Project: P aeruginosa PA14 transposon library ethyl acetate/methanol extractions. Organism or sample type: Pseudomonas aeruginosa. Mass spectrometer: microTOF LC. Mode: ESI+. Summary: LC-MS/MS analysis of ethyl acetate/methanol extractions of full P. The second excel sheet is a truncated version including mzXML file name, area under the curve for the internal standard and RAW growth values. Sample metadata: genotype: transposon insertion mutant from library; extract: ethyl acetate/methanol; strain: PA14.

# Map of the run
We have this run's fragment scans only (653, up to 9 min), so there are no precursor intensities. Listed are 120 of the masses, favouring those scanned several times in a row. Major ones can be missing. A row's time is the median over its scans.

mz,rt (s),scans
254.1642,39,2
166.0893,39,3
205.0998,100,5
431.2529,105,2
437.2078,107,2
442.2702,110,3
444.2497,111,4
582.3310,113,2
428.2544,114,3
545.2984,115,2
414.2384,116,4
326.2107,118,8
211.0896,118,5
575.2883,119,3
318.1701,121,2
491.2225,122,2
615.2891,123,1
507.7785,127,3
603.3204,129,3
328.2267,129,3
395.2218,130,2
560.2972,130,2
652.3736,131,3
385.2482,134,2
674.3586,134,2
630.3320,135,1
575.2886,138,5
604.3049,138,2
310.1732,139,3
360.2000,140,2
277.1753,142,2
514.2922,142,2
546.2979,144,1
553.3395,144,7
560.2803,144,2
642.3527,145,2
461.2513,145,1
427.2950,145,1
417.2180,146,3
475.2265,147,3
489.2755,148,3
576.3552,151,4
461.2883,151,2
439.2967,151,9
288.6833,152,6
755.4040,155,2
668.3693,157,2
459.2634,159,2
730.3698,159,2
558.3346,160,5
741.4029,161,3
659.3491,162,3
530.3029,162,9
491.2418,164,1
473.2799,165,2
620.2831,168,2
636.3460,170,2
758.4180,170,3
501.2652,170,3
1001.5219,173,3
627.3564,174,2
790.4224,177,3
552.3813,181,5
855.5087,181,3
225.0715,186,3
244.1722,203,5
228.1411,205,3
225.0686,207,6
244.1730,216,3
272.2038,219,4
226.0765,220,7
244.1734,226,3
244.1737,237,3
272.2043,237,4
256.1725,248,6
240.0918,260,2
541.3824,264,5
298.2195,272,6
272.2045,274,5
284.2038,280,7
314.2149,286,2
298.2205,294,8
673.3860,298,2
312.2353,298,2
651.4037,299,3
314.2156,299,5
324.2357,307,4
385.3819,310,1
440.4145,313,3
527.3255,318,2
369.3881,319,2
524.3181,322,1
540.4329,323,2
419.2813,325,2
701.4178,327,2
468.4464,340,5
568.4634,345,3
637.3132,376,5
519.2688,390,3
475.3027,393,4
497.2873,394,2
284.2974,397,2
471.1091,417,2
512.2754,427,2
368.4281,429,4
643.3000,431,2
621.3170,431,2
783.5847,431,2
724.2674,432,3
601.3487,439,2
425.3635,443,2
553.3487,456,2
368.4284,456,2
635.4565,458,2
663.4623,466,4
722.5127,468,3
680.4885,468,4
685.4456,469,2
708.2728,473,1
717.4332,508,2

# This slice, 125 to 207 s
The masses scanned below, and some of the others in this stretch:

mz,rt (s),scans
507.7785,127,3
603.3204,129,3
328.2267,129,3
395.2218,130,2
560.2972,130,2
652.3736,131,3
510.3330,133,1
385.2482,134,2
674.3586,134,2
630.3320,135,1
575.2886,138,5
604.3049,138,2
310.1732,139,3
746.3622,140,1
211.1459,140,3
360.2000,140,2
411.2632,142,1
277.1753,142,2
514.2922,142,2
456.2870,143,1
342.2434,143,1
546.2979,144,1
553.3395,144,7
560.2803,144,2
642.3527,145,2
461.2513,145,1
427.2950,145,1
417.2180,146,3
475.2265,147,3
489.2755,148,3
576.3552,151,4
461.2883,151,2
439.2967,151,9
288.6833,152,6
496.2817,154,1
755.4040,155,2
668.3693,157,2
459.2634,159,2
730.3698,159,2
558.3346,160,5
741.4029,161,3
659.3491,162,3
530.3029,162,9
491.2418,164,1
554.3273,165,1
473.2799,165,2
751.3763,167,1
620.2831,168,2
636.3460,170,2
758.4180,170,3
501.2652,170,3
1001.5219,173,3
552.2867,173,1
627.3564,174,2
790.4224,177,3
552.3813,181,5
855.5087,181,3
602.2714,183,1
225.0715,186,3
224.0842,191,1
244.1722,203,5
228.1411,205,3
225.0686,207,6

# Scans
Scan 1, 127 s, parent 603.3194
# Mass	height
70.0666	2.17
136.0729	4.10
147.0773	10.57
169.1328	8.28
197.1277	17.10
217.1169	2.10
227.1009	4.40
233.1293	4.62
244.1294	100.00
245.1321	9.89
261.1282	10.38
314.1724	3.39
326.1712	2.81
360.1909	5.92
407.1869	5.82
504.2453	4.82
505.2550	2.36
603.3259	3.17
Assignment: [M+H]+ of C29H42N6O8; probably CC(C)C(N)C(=O)N1CCCC1C(=O)NC(Cc1ccc(O)cc1)C(=O)N1CCCC1C(=O)NC(CCC(N)=O)C(=O)O or a near isomer. (p = 0.73). Class: Polypeptides. This scan alone may not settle the call.
Peak assignments:
504.2453 = C24H34N5O7+ (C5H9NO lost)
244.1294 = C10H18N3O4+
233.1293 = C13H17N2O2+
197.1277 = C10H17N2O2+
169.1328 = C9H17N2O+
147.0773 = C5H11N2O3+

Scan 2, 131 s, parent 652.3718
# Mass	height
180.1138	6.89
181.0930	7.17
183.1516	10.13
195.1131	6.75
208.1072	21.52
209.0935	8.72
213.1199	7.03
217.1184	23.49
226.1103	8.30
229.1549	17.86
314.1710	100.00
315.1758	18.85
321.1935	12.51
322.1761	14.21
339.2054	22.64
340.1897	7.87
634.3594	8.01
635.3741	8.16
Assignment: Ion C30H50N7O9+, likely [M+H]+ of C30H49N7O9; structure open. (p = 0.82). Class: Polypeptides.
Ranked candidates for C30H49N7O9 [M+H]+:
13% CC(C)CC(NC(=O)C1CCCN1C(=O)C(N)CCC(N)=O)C(=O)N1CCCC1C(=O)N1CCCC1C(=O)NC(C(=O)O)C(C)O (in silico)
87% not listed
Peak assignments:
634.3594 = C30H48N7O8+ (H2O lost)
229.1549 = C11H21N2O3+
226.1103 = C12H12N5+
213.1199 = C5H17N4O5+
209.0935 = C10H13N2O3+
208.1072 = C10H14N3O2+
195.1131 = C10H15N2O2+
181.0930 = C4H13N4O4+
180.1138 = C9H14N3O+

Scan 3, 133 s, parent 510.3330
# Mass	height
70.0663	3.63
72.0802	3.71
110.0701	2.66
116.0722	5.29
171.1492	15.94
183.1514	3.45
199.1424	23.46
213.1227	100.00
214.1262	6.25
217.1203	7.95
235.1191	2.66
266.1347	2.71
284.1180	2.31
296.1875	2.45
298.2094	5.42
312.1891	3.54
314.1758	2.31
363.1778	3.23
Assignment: [M+H]+ of C25H43N5O6; probably CC(C)C(N)C(=O)NC(C(=O)NC(C(=O)N1CCCC1C(=O)N1CCCC1C(=O)O)C(C)C)C(C)C or a near isomer. (p = 0.72). Class: Polypeptides.
Peak assignments:
213.1227 = C10H17N2O3+
171.1492 = C9H19N2O+
116.0722 = C5H10NO2+

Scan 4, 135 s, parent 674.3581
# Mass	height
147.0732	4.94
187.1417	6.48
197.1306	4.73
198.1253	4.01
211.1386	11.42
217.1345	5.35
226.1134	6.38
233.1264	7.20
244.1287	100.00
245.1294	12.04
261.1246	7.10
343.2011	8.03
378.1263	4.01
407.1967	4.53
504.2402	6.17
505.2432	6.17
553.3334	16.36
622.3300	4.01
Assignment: Comes out with scan 2, and the two masses fit one molecule, C30H49N7O9, as [M+H]+ there and [M+Na]+ here. The ion is then C30H49N7NaO9+.
Peak assignments:
226.1134 = C5H16N5O5+
217.1345 = C13H17N2O+

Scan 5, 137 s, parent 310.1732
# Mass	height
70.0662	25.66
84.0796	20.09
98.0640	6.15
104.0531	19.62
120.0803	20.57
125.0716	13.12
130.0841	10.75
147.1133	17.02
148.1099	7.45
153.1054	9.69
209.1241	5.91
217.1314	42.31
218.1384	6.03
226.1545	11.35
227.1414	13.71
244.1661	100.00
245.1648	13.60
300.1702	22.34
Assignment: Tentative composition C19H21FN3+. This scan alone may not settle the call. Some main peaks are unassigned, so the spectrum may be mixed.

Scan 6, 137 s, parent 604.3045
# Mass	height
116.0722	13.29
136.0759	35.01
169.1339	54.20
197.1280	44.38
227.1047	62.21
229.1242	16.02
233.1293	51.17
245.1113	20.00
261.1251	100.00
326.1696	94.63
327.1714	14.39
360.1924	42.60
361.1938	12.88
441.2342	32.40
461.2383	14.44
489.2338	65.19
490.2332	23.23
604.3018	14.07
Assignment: Ion C29H42N5O9+, likely [M+H]+ of C29H41N5O9; structure open. This scan alone may not settle the call. (p = 0.89).
Ranked candidates for C29H41N5O9 [M+H]+:
43% beta-casochemotide-1, CC(C)C(NC(=O)C1CCCN1C(=O)C(N)Cc1ccc(O)cc1)C(=O)NC(CCC(=O)O)C(=O)N1CCCC1C(=O)O
57% not listed
Peak assignments:
604.3018 = precursor
489.2338 = C24H33N4O7+
233.1293 = C13H17N2O2+
229.1242 = C15H17O2+
197.1280 = C10H17N2O2+
169.1339 = C9H17N2O+
136.0759 = C8H10NO+
116.0722 = C5H10NO2+

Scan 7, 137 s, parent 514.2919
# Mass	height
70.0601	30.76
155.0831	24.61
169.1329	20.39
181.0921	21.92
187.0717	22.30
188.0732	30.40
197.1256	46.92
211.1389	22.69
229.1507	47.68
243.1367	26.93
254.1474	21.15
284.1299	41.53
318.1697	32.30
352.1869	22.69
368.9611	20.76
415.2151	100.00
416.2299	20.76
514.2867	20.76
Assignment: Ion C23H40N5O8+, likely [M+H]+ of C23H39N5O8; structure open. This scan alone may not settle the call. (p = 0.83).
Peak assignments:
514.2867 = precursor
415.2151 = C18H31N4O7+ (C5H9NO lost)
318.1697 = C18H24NO4+
211.1389 = C6H19N4O4+
197.1256 = C5H17N4O4+
187.0717 = C7H11N2O4+
181.0921 = C4H13N4O4+
169.1329 = C9H17N2O+
155.0831 = C7H11N2O2+

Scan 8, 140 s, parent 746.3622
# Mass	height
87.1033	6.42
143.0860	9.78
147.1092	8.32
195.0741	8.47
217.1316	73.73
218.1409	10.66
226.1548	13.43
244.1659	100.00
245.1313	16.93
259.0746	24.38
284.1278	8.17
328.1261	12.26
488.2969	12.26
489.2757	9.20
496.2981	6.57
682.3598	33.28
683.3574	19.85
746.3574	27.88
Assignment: Ion C35H52N7O9S+, likely [M+H]+ of C35H51N7O9S; structure open. This scan alone may not settle the call. (p = 0.77).
Ranked candidates for C35H51N7O9S [M+H]+:
16% CS(=O)CCC(NC(=O)C1CCC(=O)N1)C(=O)N1CCCC1C(=O)NC(Cc1ccccc1)C(=O)N1CCCC1C(=O)NC(CCCCN)C(=O)O (in silico)
84% not listed
Peak assignments:
746.3574 = precursor
244.1659 = C11H22N3O3+
226.1548 = C11H20N3O2+
143.0860 = C11H11+

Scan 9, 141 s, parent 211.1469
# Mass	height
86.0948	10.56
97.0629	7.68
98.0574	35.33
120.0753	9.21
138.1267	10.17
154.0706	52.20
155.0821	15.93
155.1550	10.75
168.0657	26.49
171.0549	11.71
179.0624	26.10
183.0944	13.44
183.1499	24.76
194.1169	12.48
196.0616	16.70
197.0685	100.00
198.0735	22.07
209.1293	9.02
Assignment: Tentative composition C11H19N2O2+. This scan alone may not settle the call. Some main peaks are unassigned, so the spectrum may be mixed.

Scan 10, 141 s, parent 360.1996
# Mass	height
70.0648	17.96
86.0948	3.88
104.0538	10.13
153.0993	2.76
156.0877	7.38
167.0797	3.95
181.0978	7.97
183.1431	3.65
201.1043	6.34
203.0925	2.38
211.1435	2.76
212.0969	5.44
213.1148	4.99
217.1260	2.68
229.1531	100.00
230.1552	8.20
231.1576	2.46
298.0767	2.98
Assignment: Tentative composition C16H30N3O4S+. This scan alone may not settle the call. (p = 0.61).
Ranked candidates for C16H29N3O4S [M+H]+:
17% Met-Pro-Ile, CCC(C)C(NC(=O)C1CCCN1C(=O)C(N)CCSC)C(=O)O
5% Met-Pro-Leu, CSCCC(N)C(=O)N1CCCC1C(=O)NC(CC(C)C)C(=O)O
4% Met-Ile-Pro, CCC(C)C(NC(=O)C(N)CCSC)C(=O)N1CCCC1C(=O)O
3% CSCCC(N)C(=O)N1CCC(C(=O)NC(C(=O)O)C(C)C)CC1
71% not listed
Peak assignments:
229.1531 = C11H21N2O3+
212.0969 = C7H18NO4S+
201.1043 = C9H17N2OS+
181.0978 = C9H13N2O2+
104.0538 = C4H10NS+
70.0648 = C4H8N+

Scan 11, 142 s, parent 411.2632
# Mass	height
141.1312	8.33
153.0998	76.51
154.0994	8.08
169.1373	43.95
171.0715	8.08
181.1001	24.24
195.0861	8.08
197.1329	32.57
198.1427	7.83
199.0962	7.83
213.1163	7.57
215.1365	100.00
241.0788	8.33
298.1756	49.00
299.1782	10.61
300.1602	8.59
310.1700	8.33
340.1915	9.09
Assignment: Tentative composition C20H35N4O5+. This scan alone may not settle the call. (p = 0.65).
Ranked candidates for C20H34N4O5 [M+H]+:
27% CC(C)C(N)C(=O)NC(C(=O)N1CCCC1C(=O)N1CCCC1C(=O)O)C(C)C
73% not listed
Peak assignments:
300.1602 = C18H22NO3+
298.1756 = C14H24N3O4+
215.1365 = C10H19N2O3+
197.1329 = C15H17+
195.0861 = C8H11N4O2+
181.1001 = C14H13+

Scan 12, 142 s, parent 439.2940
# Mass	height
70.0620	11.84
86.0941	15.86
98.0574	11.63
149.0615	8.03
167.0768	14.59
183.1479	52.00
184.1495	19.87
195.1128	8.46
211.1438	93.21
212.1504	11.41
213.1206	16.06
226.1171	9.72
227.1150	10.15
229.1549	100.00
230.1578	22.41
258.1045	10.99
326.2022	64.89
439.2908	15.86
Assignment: Tentative composition C22H39N4O5+. (p = 0.56).
Ranked candidates for C22H38N4O5 [M+H]+:
5% CC(C)CC(N)C(=O)N1CCCC1C(=O)N1CCCC1C(=O)NC(CC(C)C)C(=O)O
4% CCC(C)C(N)C(=O)N1CCCC1C(=O)N1CCCC1C(=O)NC(C(=O)O)C(C)CC (in silico)
3% CCC(C)C(NC(=O)C1CCCN1C(=O)C1CCCN1C(=O)C(N)CC(C)C)C(=O)O (in silico)
88% not listed
Peak assignments:
439.2908 = precursor
229.1549 = C11H21N2O3+
227.1150 = C9H15N4O3+
226.1171 = C10H16N3O3+
213.1206 = C5H17N4O5+
211.1438 = C11H19N2O2+
195.1128 = C10H15N2O2+
183.1479 = C10H19N2O+
149.0615 = C9H9O2+

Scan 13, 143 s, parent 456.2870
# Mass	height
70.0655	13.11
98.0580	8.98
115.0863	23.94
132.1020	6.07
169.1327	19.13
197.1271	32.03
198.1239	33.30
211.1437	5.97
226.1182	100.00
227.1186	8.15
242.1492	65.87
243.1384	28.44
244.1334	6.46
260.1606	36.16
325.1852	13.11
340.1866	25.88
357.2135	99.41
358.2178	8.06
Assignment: Ion C21H38N5O6+, likely [M+H]+ of C21H37N5O6; structure open. This scan alone may not settle the call. (p = 0.85).
Ranked candidates for C21H37N5O6 [M+H]+:
12% CC(C)CC(NC(=O)C(CCC(N)=O)NC(=O)C1CCCN1C(=O)C(N)C(C)C)C(=O)O (in silico)
4% CCC(C)C(NC(=O)C(CCC(N)=O)NC(=O)C1CCCN1C(=O)C(N)C(C)C)C(=O)O (in silico)
84% not listed
Peak assignments:
357.2135 = C16H29N4O5+ (C5H9NO lost)
340.1866 = C16H26N3O5+
325.1852 = C15H25N4O4+
260.1606 = C11H22N3O4+
244.1334 = C15H18NO2+
243.1384 = C16H19O2+
242.1492 = C11H20N3O3+
226.1182 = C10H16N3O3+
211.1437 = C11H19N2O2+
198.1239 = C9H16N3O2+
169.1327 = C9H17N2O+
132.1020 = C6H14NO2+
115.0863 = C5H11N2O+
70.0655 = C4H8N+

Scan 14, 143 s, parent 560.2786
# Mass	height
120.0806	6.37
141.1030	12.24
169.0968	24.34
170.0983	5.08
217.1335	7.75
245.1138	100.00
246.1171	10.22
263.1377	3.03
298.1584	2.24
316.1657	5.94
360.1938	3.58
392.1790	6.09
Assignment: [M+H]+ of C27H37N5O8; probably CC(N)C(=O)N1CCCC1C(=O)NC(Cc1ccccc1)C(=O)N1CCCC1C(=O)NC(CCC(=O)O)C(=O)O or a near isomer. (p = 0.75).
Peak assignments:
316.1657 = C17H22N3O3+
245.1138 = C10H17N2O5+
217.1335 = C13H17N2O+
169.0968 = C8H13N2O2+
141.1030 = C7H13N2O+
120.0806 = C8H10N+

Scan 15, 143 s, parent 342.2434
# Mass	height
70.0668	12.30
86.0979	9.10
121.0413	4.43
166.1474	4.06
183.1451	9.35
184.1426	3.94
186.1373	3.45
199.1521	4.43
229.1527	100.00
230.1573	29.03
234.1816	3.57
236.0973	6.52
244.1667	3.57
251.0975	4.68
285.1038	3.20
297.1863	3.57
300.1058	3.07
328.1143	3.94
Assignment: Composition C17H32N3O4+; not identified further. This scan alone may not settle the call. (p = 0.90).
Ranked candidates for C17H31N3O4 [M+H]+:
16% diprotin A, CCC(C)C(N)C(=O)N1CCCC1C(=O)NC(C(=O)O)C(C)CC
5% CCC(C)C(N)C(=O)N1CCC(C(=O)NC(C(=O)O)C(C)C)CC1
3% CC(C)CC(N)C(=O)N1CCC(C(=O)NC(C(=O)O)C(C)C)CC1
76% not listed
Peak assignments:
229.1527 = C11H21N2O3+
121.0413 = C6H5N2O+
86.0979 = C5H12N+
70.0668 = C4H8N+

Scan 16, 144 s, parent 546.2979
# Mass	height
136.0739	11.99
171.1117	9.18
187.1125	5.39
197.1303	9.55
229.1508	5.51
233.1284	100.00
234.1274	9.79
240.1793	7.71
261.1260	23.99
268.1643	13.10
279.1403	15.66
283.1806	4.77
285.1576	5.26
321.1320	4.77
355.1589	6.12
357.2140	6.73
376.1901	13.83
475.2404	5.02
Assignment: Ion C27H40N5O7+, likely [M+H]+ of C27H39N5O7; structure open. This scan alone may not settle the call. (p = 0.73).
Ranked candidates for C27H39N5O7 [M+H]+:
45% CC(N)C(=O)NC(C(=O)N1CCCC1C(=O)NC(Cc1ccc(O)cc1)C(=O)N1CCCC1C(=O)O)C(C)C
55% not listed
Peak assignments:
475.2404 = C25H35N2O7+ (C2H5N3 lost)
355.1589 = C15H23N4O6+
321.1320 = C17H21O6+
283.1806 = C18H23N2O+
279.1403 = C19H19O2+
240.1793 = C11H22N5O+
234.1274 = C17H16N+
233.1284 = C13H17N2O2+
187.1125 = C13H15O+
171.1117 = C8H15N2O2+

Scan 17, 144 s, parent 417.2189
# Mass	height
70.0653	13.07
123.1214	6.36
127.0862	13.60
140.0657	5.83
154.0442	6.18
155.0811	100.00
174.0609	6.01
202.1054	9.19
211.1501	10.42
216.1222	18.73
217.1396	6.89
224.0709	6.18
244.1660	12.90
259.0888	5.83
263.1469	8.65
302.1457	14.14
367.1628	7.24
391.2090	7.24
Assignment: Ion C21H29N4O5+, likely [M+H]+ of C21H28N4O5; structure open. This scan alone may not settle the call. (p = 0.82).
Ranked candidates for C21H28N4O5 [M+H]+:
12% NCC(=O)N1CCCC1C(=O)NC(Cc1ccccc1)C(=O)N1CCCC1C(=O)O (in silico)
88% not listed
Peak assignments:
244.1660 = C11H22N3O3+
224.0709 = C14H10NO2+
216.1222 = C10H18NO4+
211.1501 = C16H19+
155.0811 = C7H11N2O2+
127.0862 = C6H11N2O+
70.0653 = C4H8N+

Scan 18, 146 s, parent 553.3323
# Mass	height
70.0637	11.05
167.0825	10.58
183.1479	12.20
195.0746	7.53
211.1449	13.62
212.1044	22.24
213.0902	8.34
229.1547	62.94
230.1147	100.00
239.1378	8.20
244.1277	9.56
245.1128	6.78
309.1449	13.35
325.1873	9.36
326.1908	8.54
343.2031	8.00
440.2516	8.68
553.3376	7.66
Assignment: Ion C26H45N6O7+, likely [M+H]+ of C26H44N6O7; structure open. This scan alone may not settle the call. (p = 0.86).
Peak assignments:
553.3376 = precursor
326.1908 = C12H28N3O7+
325.1873 = C15H25N4O4+
309.1449 = C15H21N2O5+
239.1378 = C12H19N2O3+
230.1147 = C9H16N3O4+
229.1547 = C11H21N2O3+
211.1449 = C11H19N2O2+
167.0825 = C8H11N2O2+
70.0637 = C4H8N+

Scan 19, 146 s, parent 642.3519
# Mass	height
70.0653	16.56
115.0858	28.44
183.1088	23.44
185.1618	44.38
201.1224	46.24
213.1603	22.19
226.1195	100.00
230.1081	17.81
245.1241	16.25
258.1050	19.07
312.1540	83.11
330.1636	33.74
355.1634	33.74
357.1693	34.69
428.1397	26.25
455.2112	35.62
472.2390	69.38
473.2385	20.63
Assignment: Ion C28H48N7O10+, likely [M+H]+ of C28H47N7O10; structure open. (p = 0.72).
Peak assignments:
428.1397 = C16H22N5O9+
245.1241 = C9H17N4O4+
226.1195 = C10H16N3O3+
213.1603 = C11H21N2O2+
201.1224 = C9H17N2O3+
183.1088 = C4H15N4O4+
115.0858 = C5H11N2O+
70.0653 = C4H8N+

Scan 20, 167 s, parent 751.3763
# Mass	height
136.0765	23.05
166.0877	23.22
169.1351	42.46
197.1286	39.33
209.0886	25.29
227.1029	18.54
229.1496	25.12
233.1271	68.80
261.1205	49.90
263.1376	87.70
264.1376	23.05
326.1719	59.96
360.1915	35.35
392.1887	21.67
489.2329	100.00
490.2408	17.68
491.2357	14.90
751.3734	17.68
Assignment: Tentatively CC(C)C(NC(=O)C1CCCN1C(=O)C(N)Cc1ccc(O)cc1)C(=O)NC(CCC(=O)O)C(=O)N1CCCC1C(=O)NC(Cc1ccccc1)C(=O)O or a related isomer (C38H50N6O10, [M+H]+). (p = 0.51).
Peak assignments:
751.3734 = precursor
264.1376 = C18H18NO+
209.0886 = C5H13N4O5+
197.1286 = C10H17N2O2+
169.1351 = C9H17N2O+
166.0877 = C9H12NO2+
136.0765 = C8H10NO+

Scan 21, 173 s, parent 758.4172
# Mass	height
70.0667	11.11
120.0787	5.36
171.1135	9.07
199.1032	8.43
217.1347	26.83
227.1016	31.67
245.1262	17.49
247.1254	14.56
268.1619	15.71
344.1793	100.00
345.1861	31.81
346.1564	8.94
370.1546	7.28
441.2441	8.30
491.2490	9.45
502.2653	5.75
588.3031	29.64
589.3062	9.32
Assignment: Ion C37H56N7O10+, likely [M+H]+ of C37H55N7O10; structure open. (p = 0.83). Class: Carboxylic acids and derivatives.
Ranked candidates for C37H55N7O10 [M+H]+:
22% CC(NC(=O)C(N)C(C)C)C(=O)N1CCCC1C(=O)NC(Cc1ccccc1)C(=O)N1CCCC1C(=O)NC(CCC(=O)O)C(=O)NC(C(=O)O)C(C)C (in silico)
78% not listed
Peak assignments:
268.1619 = C8H22N5O5+
247.1254 = C17H15N2+
217.1347 = C13H17N2O+
199.1032 = C4H15N4O5+
171.1135 = C8H15N2O2+
70.0667 = C4H8N+

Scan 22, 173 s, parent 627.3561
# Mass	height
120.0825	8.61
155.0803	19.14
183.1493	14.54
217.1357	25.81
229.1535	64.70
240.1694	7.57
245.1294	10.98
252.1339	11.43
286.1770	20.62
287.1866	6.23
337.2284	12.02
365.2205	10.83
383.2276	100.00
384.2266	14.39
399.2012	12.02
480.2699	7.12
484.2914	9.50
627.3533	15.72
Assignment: Tentatively Isoleucine, L-prolyl-phenylalanyl-prolylglycyl-prolyl-, CCC(C)C(NC(=O)C1CCCN1C(=O)CNC(=O)C1CCCN1C(=O)C(Cc1ccccc1)NC(=O)C1CCCN1)C(=O)O or a related isomer (C32H46N6O7, [M+H]+). (p = 0.69). Class: Polypeptides.
Peak assignments:
627.3533 = precursor
337.2284 = C22H29N2O+
252.1339 = C12H18N3O3+
245.1294 = C14H17N2O2+
229.1535 = C11H21N2O3+
217.1357 = C13H17N2O+
183.1493 = C10H19N2O+
120.0825 = C8H10N+

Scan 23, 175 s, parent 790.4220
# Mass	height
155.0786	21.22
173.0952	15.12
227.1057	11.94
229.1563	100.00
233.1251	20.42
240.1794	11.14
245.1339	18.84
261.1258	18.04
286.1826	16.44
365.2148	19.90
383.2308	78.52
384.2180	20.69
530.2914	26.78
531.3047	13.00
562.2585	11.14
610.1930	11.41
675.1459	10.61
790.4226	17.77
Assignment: Tentatively CCC(C)C(NC(=O)C1CCCN1C(=O)CNC(=O)C1CCCN1C(=O)C(Cc1ccccc1)NC(=O)C1CCCN1C(=O)C(N)Cc1ccc(O)cc1)C(=O)O or a related isomer (C41H55N7O9, [M+H]+). This scan alone may not settle the call. (p = 0.53).
Peak assignments:
790.4226 = precursor
233.1251 = C8H17N4O4+
173.0952 = C12H13O+

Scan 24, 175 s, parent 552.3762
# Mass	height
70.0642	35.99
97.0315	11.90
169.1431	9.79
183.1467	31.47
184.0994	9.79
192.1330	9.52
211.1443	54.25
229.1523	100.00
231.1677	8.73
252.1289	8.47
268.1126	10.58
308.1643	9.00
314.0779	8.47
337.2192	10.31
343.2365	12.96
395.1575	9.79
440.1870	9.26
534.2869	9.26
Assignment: Tentative composition C28H50N5O6+. (p = 0.64).
Ranked candidates for C28H49N5O6 [M+H]+:
13% CCC(C)C(N)C(=O)N1CCCC1C(=O)NC(C(=O)N1CCCC1C(=O)NC(C(=O)O)C(C)CC)C(C)CC (in silico)
87% not listed
Peak assignments:
268.1126 = C20H14N+
252.1289 = C7H18N5O5+
231.1677 = C11H23N2O3+
229.1523 = C11H21N2O3+
211.1443 = C11H19N2O2+
192.1330 = C7H18N3O3+
169.1431 = C8H17N4+
70.0642 = C4H8N+

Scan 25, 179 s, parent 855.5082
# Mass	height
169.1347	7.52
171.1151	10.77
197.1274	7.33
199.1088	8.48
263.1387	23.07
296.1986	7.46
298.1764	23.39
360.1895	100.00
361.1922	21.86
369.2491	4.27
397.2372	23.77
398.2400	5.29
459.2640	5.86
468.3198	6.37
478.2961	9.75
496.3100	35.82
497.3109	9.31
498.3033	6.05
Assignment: Tentatively CC(C)C(NC(=O)C(NC(=O)C1CCCN1C(=O)C(N)C(C)O)C(C)C)C(=O)NC(C(=O)N1CCCC1C(=O)N1CCCC1C(=O)NC(Cc1ccccc1)C(=O)O)C(C)C or a related isomer (C43H66N8O10, [M+H]+). (p = 0.60). Class: Polypeptides.
Peak assignments:
199.1088 = C9H15N2O3+
171.1151 = C13H15+
169.1347 = C9H17N2O+

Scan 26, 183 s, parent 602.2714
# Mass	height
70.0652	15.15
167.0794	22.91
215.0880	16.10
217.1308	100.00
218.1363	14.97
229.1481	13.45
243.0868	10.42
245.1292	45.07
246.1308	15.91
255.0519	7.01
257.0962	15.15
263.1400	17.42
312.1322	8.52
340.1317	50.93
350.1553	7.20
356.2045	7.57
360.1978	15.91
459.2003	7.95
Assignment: Ion C29H40N5O7S+, likely [M+H]+ of C29H39N5O7S; structure open. This scan alone may not settle the call. (p = 0.74).
Ranked candidates for C29H39N5O7S [M+H]+:
16% CSCCC(NC(=O)C1CCC(=O)N1)C(=O)N1CCCC1C(=O)NC(Cc1ccccc1)C(=O)N1CCCC1C(=O)O (in silico)
84% not listed
Peak assignments:
459.2003 = C26H27N4O4+
229.1481 = C10H21N4S+
70.0652 = C4H8N+

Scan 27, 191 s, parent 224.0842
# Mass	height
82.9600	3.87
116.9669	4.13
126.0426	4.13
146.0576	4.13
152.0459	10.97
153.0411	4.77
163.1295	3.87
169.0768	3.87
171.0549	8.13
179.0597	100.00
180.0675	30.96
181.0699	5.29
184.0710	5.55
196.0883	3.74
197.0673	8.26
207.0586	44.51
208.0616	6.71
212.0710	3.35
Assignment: [M+H]+ of C13H9N3O; best candidate, uncertain: phenazine-1-carboxamide, NC(=O)c1cccc2nc3ccccc3nc12. This scan alone may not settle the call. (p = 0.61).
Ranked candidates for C13H9N3O [M+H]+:
61% phenazine-1-carboxamide, NC(=O)c1cccc2nc3ccccc3nc12
39% not listed
Peak assignments:
179.0597 = C12H7N2+ (CH3NO lost)
171.0549 = C10H7N2O+ (C3H3N lost)

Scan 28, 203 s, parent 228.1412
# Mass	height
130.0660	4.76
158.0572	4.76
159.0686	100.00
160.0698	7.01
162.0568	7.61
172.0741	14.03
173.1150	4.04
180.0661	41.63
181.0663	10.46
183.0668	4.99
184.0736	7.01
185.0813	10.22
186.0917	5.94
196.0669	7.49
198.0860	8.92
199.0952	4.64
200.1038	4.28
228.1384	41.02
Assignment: Ion C15H18NO+, likely [M+H]+ of C15H17NO; structure open. (p = 0.82).
Peak assignments:
228.1384 = precursor
186.0917 = C12H12NO+ (C3H6 lost)
172.0741 = C11H10NO+ (C4H8 lost)
130.0660 = C9H8N+ (C6H10O lost)

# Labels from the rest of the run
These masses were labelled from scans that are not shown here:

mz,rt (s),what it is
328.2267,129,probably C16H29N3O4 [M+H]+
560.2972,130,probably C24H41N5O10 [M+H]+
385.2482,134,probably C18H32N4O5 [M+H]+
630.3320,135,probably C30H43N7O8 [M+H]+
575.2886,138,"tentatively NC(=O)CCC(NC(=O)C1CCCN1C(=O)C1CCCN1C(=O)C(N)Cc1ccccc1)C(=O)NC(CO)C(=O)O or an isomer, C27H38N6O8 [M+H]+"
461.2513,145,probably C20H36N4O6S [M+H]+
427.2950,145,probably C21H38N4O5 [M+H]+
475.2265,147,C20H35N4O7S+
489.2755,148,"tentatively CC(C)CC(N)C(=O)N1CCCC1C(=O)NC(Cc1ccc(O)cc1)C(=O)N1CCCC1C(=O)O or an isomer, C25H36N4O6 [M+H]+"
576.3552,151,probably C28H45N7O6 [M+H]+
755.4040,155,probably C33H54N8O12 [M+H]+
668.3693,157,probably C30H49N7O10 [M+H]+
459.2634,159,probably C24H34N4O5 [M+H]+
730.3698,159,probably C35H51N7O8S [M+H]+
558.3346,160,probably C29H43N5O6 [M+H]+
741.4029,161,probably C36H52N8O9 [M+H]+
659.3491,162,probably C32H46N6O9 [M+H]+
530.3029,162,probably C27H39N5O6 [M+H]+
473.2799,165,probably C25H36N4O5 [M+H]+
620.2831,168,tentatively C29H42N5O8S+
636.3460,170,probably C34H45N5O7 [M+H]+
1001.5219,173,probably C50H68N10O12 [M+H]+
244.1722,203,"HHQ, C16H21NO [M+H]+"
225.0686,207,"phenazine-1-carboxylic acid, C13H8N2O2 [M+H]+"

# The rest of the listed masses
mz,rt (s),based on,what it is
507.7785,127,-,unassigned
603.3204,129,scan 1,"likely CC(C)C(N)C(=O)N1CCCC1C(=O)NC(Cc1ccc(O)cc1)C(=O)N1CCCC1C(=O)NC(CCC(N)=O)C(=O)O or an isomer, C29H42N6O8 [M+H]+"
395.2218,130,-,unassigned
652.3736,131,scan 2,probably C30H49N7O9 [M+H]+
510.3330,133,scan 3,"likely CC(C)C(N)C(=O)NC(C(=O)NC(C(=O)N1CCCC1C(=O)N1CCCC1C(=O)O)C(C)C)C(C)C or an isomer, C25H43N5O6 [M+H]+"
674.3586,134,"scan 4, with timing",probably [M+Na]+ of the molecule that gives 652.3736 (C30H49N7O9)
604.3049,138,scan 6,probably C29H41N5O9 [M+H]+
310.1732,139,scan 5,tentatively C19H21FN3+ (the spectrum may be mixed)
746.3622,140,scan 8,probably C35H51N7O9S [M+H]+
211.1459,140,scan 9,tentatively C11H19N2O2+ (the spectrum may be mixed)
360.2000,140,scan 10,tentatively C16H30N3O4S+
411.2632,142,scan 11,tentatively C20H35N4O5+
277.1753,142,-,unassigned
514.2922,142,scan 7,probably C23H39N5O8 [M+H]+
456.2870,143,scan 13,probably C21H37N5O6 [M+H]+
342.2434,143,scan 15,probably C17H32N3O4+
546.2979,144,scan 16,probably C27H39N5O7 [M+H]+
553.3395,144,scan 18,probably C26H44N6O7 [M+H]+
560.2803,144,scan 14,"likely CC(N)C(=O)N1CCCC1C(=O)NC(Cc1ccccc1)C(=O)N1CCCC1C(=O)NC(CCC(=O)O)C(=O)O or an isomer, C27H37N5O8 [M+H]+"
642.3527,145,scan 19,probably C28H47N7O10 [M+H]+
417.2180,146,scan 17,probably C21H28N4O5 [M+H]+
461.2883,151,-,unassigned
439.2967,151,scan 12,tentatively C22H39N4O5+
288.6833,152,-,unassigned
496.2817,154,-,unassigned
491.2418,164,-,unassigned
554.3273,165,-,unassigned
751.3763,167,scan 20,"tentatively CC(C)C(NC(=O)C1CCCN1C(=O)C(N)Cc1ccc(O)cc1)C(=O)NC(CCC(=O)O)C(=O)N1CCCC1C(=O)NC(Cc1ccccc1)C(=O)O or an isomer, C38H50N6O10 [M+H]+"
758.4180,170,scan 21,probably C37H55N7O10 [M+H]+
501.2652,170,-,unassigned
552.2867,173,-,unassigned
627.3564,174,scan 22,"tentatively Isoleucine, L-prolyl-phenylalanyl-prolylglycyl-prolyl- or an isomer, C32H46N6O7 [M+H]+"
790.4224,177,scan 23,"tentatively CCC(C)C(NC(=O)C1CCCN1C(=O)CNC(=O)C1CCCN1C(=O)C(Cc1ccccc1)NC(=O)C1CCCN1C(=O)C(N)Cc1ccc(O)cc1)C(=O)O or an isomer, C41H55N7O9 [M+H]+"
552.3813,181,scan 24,tentatively C28H50N5O6+
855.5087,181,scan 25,"tentatively CC(C)C(NC(=O)C(NC(=O)C1CCCN1C(=O)C(N)C(C)O)C(C)C)C(=O)NC(C(=O)N1CCCC1C(=O)N1CCCC1C(=O)NC(Cc1ccccc1)C(=O)O)C(C)C or an isomer, C43H66N8O10 [M+H]+"
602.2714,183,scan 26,probably C29H39N5O7S [M+H]+
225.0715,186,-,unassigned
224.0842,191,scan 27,"tentatively phenazine-1-carboxamide, C13H9N3O [M+H]+"
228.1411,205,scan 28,probably C15H17NO [M+H]+

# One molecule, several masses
- At 131 s, 2 masses probably come from one molecule, C30H49N7O9: 652.3736 [M+H]+ and 674.3586 [M+Na]+.